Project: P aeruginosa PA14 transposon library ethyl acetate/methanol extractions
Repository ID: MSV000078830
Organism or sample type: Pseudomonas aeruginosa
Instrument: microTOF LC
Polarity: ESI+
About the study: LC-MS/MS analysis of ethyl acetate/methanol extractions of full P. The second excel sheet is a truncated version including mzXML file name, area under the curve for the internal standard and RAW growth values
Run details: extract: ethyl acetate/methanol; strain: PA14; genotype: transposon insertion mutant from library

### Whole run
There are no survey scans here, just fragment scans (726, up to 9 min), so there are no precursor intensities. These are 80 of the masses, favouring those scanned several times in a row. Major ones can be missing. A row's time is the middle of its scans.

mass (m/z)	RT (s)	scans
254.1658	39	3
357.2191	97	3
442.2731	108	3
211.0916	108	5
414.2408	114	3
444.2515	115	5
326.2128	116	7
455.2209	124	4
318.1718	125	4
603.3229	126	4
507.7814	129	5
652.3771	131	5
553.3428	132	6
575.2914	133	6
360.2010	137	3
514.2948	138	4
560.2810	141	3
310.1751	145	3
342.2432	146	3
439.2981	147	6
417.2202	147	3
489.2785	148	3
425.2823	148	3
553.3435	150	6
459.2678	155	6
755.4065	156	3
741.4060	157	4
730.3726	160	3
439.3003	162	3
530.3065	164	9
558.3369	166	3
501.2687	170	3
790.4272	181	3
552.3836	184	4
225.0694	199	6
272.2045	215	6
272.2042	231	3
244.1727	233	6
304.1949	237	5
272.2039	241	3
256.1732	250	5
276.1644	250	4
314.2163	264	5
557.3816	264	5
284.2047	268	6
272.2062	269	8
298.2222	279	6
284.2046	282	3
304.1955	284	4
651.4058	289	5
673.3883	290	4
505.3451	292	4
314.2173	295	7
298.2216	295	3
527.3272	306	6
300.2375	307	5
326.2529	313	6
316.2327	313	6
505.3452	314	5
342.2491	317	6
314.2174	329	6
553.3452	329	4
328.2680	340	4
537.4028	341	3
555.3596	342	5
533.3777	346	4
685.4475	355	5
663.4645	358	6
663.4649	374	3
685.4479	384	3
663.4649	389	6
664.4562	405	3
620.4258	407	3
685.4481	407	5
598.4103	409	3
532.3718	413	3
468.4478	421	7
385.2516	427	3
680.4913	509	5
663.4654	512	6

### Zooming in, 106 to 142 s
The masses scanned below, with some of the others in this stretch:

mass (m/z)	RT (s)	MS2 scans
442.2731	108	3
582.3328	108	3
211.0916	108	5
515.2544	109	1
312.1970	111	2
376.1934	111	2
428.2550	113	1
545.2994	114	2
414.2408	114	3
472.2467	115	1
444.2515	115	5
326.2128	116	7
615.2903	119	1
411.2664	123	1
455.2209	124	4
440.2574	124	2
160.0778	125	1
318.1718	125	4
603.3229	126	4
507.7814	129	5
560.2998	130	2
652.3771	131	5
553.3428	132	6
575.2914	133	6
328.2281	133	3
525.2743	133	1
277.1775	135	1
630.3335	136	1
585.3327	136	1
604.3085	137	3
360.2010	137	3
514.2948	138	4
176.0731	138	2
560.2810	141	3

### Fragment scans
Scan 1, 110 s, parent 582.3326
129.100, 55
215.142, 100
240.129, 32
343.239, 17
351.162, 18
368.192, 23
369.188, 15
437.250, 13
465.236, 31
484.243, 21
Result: Likely formula C26H43N7O8 ([M+H]+, ion C26H44N7O8+). Likely class: Polypeptides. A better scan would help confirm this.
Ranked candidates for C26H43N7O8 [M+H]+:
  14% CC(C)C(NC(=O)C1CCCN1C(=O)C(CCCCN)NC(=O)C(CCC(N)=O)NC(=O)C1CCC(=O)N1)C(=O)O (in silico)
  86% other
Peaks:
  484.243 = C21H34N5O8+ loss of C5H10N2
  465.236 = C22H33N4O7+
  351.162 = C11H23N6O7+
  343.239 = C21H31N2O2+
  240.129 = C6H18N5O5+

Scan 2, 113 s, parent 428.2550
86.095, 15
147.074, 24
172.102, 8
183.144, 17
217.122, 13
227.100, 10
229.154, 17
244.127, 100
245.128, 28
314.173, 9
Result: Likely formula C19H33N5O6 ([M+H]+, ion C19H34N5O6+). A better scan would help confirm this.
Ranked candidates for C19H33N5O6 [M+H]+:
  9% CCC(C)C(NC(=O)C(C)N)C(=O)N1CCCC1C(=O)NC(CCC(N)=O)C(=O)O (in silico)
  6% CC(C)CC(NC(=O)C(C)N)C(=O)N1CCCC1C(=O)NC(CCC(N)=O)C(=O)O (in silico)
  85% other
Peaks:
  314.173 = C14H24N3O5+
  229.154 = C11H21N2O3+
  227.100 = C5H15N4O6+
  217.122 = C14H17O2+
  86.095 = C5H12N+

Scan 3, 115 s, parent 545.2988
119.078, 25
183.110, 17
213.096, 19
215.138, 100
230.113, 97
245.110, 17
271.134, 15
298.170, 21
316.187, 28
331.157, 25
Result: Likely formula C23H40N6O9 ([M+H]+, ion C23H41N6O9+). A better scan would help confirm this.
Ranked candidates for C23H40N6O9 [M+H]+:
  15% CC(C)C(NC(=O)C1CCCN1C(=O)C(NC(=O)C(CCC(N)=O)NC(=O)C(N)C(C)O)C(C)O)C(=O)O (in silico)
  85% other
Peaks:
  331.157 = C8H23N6O8+
  298.170 = C9H24N5O6+
  230.113 = C9H16N3O4+
  215.138 = C10H19N2O3+
  183.110 = C4H15N4O4+

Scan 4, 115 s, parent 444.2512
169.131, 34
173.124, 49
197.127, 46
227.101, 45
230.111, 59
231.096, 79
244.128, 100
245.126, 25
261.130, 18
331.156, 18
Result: Likely formula C19H33N5O7 ([M+H]+, ion C19H34N5O7+). A better scan would help confirm this.
Ranked candidates for C19H33N5O7 [M+H]+:
  11% CC(C)C(NC(=O)C1CCCN1C(=O)C(NC(=O)C(N)CCC(N)=O)C(C)O)C(=O)O (in silico)
  89% other
Peaks:
  261.130 = C12H21O6+
  245.126 = C9H17N4O4+
  227.101 = C10H15N2O4+

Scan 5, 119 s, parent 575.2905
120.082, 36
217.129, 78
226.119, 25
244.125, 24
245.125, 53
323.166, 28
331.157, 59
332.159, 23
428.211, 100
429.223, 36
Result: Tentative composition C27H39N6O8+. A better scan would help confirm this.
Ranked candidates for C27H38N6O8 [M+H]+:
  41% NC(=O)CCC(NC(=O)C1CCCN1C(=O)C1CCCN1C(=O)C(N)Cc1ccccc1)C(=O)NC(CO)C(=O)O
  59% other
Peaks:
  245.125 = C9H17N4O4+
  244.125 = C5H18N5O6+
  226.119 = C10H16N3O3+
  217.129 = C8H17N4O3+
  120.082 = C8H10N+

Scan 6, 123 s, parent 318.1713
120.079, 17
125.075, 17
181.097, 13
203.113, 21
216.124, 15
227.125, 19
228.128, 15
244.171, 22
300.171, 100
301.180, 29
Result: Tentative composition C18H24NO4+. A better scan would help confirm this. Some main peaks are unassigned, so the spectrum may be mixed.

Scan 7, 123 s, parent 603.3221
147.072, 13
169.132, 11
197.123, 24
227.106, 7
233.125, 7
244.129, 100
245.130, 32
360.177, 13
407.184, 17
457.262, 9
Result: Tentative composition C29H43N6O8+. A better scan would help confirm this.
Ranked candidates for C29H42N6O8 [M+H]+:
  21% CC(C)C(N)C(=O)N1CCCC1C(=O)NC(Cc1ccc(O)cc1)C(=O)N1CCCC1C(=O)NC(CCC(N)=O)C(=O)O
  79% other
Peaks:
  244.129 = C10H18N3O4+
  233.125 = C8H17N4O4+
  197.123 = C5H17N4O4+

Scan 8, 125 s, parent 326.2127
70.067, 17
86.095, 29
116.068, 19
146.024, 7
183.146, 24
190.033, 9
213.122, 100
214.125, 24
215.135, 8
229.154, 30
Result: Tentative composition C21H28NO2+. A better scan would help confirm this. Some main peaks are unassigned, so the spectrum may be mixed.

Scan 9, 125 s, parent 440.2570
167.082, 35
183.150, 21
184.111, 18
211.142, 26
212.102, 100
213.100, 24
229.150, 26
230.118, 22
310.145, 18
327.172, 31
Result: Tentative composition C25H34N3O4+. Possibly formed in the source.
Peaks:
  310.145 = C19H20NO3+
  230.118 = C14H16NO2+
  212.102 = C9H14N3O3+
  211.142 = C11H19N2O2+
  184.111 = C13H14N+
  183.150 = C10H19N2O+
  167.082 = C8H11N2O2+

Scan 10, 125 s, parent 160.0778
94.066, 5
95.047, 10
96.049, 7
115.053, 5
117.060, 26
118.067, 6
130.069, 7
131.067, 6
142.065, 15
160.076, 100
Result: Tentative composition C10H10NO+. A better scan would help confirm this.

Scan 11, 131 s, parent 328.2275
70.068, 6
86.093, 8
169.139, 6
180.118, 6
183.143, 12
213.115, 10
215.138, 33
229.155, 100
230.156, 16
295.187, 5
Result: Tentative composition C16H30N3O4+. A better scan would help confirm this.
Ranked candidates for C16H29N3O4 [M+H]+:
  11% CCC(C)C(NC(=O)C1CCCN1C(=O)C(N)C(C)C)C(=O)O
  9% Ile-Pro-Val, CCC(C)C(N)C(=O)N1CCCC1C(=O)NC(C(=O)O)C(C)C
  5% Diprotin B, CC(C)CC(NC(=O)C1CCCN1C(=O)C(N)C(C)C)C(=O)O
  3% Leu-Pro-Val, CC(C)CC(N)C(=O)N1CCCC1C(=O)NC(C(=O)O)C(C)C
  72% other
Peaks:
  229.155 = C11H21N2O3+ loss of C5H9NO
  215.138 = C10H19N2O3+

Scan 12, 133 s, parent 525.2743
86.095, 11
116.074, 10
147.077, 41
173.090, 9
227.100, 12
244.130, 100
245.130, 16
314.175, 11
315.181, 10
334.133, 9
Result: Likely formula C23H36N6O8 ([M+H]+, ion C23H37N6O8+). A better scan would help confirm this.
Peaks:
  334.133 = C11H20N5O7+
  314.175 = C19H24NO3+
  244.130 = C10H18N3O4+
  227.100 = C5H15N4O6+
  147.077 = C5H11N2O3+
  86.095 = C5H12N+

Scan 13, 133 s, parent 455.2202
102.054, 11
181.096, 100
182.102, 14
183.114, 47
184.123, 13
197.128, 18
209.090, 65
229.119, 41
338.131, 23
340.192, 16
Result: Likely formula C20H30N4O8 ([M+H]+, ion C20H31N4O8+). A better scan would help confirm this.
Ranked candidates for C20H30N4O8 [M+H]+:
  16% CC(C)C(NC(=O)C1CCCN1C(=O)C(CCC(=O)O)NC(=O)C1CCC(=O)N1)C(=O)O (in silico)
  84% other
Peaks:
  338.131 = C15H20N3O6+
  229.119 = C10H17N2O4+
  197.128 = C10H17N2O2+
  183.114 = C9H15N2O2+
  181.096 = C9H13N2O2+

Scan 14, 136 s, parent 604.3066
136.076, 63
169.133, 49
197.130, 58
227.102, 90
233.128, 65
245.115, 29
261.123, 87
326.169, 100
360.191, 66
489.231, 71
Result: Likely beta-casochemotide-1, CC(C)C(NC(=O)C1CCCN1C(=O)C(N)Cc1ccc(O)cc1)C(=O)NC(CCC(=O)O)C(=O)N1CCCC1C(=O)O or a close isomer (C29H41N5O9, [M+H]+). Likely class: Polypeptides.
Peaks:
  489.231 = C24H33N4O7+
  261.123 = C14H17N2O3+
  233.128 = C13H17N2O2+
  227.102 = C10H15N2O4+
  169.133 = C9H17N2O+
  136.076 = C8H10NO+

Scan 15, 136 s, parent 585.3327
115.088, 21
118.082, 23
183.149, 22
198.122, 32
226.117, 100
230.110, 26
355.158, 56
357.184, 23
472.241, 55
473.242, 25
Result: Likely formula C26H44N6O9 ([M+H]+, ion C26H45N6O9+). A better scan would help confirm this.
Ranked candidates for C26H44N6O9 [M+H]+:
  6% CCC(C)C(N)C(=O)N1CCCC1C(=O)NC(CCC(N)=O)C(=O)NC(CCC(=O)O)C(=O)NC(C(=O)O)C(C)C (in silico)
  4% CC(C)CC(N)C(=O)N1CCCC1C(=O)NC(CCC(N)=O)C(=O)NC(CCC(=O)O)C(=O)NC(C(=O)O)C(C)C (in silico)
  90% other
Peaks:
  183.149 = C10H19N2O+
  115.088 = C5H11N2O+

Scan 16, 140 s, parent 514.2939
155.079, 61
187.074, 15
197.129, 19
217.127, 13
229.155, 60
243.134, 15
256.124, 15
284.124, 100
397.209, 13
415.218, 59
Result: Likely formula C23H39N5O8 ([M+H]+, ion C23H40N5O8+). A better scan would help confirm this.
Peaks:
  415.218 = C18H31N4O7+ loss of C5H9NO
  397.209 = C18H29N4O6+
  284.124 = C12H18N3O5+
  256.124 = C6H18N5O6+
  243.134 = C11H19N2O4+
  229.155 = C11H21N2O3+
  217.127 = C8H17N4O3+
  197.129 = C10H17N2O2+

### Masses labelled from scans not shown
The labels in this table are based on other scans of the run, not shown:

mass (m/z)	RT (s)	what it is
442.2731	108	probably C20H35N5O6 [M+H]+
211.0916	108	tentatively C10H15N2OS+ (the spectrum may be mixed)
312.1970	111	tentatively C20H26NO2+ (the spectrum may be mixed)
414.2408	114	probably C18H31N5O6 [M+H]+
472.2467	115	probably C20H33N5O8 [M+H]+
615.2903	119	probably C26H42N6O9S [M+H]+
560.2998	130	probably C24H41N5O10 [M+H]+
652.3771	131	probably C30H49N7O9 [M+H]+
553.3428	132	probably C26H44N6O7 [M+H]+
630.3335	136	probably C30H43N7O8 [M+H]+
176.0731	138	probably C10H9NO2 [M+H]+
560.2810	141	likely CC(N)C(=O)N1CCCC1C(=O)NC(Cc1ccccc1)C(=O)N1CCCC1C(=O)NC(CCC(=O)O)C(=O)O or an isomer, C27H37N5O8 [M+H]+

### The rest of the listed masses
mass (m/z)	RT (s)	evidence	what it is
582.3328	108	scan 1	probably C26H43N7O8 [M+H]+
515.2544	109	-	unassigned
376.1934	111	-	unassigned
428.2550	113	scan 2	probably C19H33N5O6 [M+H]+
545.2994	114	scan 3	probably C23H40N6O9 [M+H]+
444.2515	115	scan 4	probably C19H33N5O7 [M+H]+
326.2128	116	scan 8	tentatively C21H28NO2+ (the spectrum may be mixed)
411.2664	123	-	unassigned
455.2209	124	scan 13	probably C20H30N4O8 [M+H]+
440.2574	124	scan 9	tentatively C25H34N3O4+
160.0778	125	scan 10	tentatively C10H10NO+
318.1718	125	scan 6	tentatively C18H24NO4+ (the spectrum may be mixed)
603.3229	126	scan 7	tentatively C29H43N6O8+
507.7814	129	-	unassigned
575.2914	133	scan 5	tentatively C27H39N6O8+
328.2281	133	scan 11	tentatively C16H30N3O4+
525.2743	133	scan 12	probably C23H36N6O8 [M+H]+
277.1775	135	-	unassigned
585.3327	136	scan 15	probably C26H44N6O9 [M+H]+
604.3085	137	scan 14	likely beta-casochemotide-1 or an isomer, C29H41N5O9 [M+H]+
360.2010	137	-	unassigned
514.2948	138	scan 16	probably C23H39N5O8 [M+H]+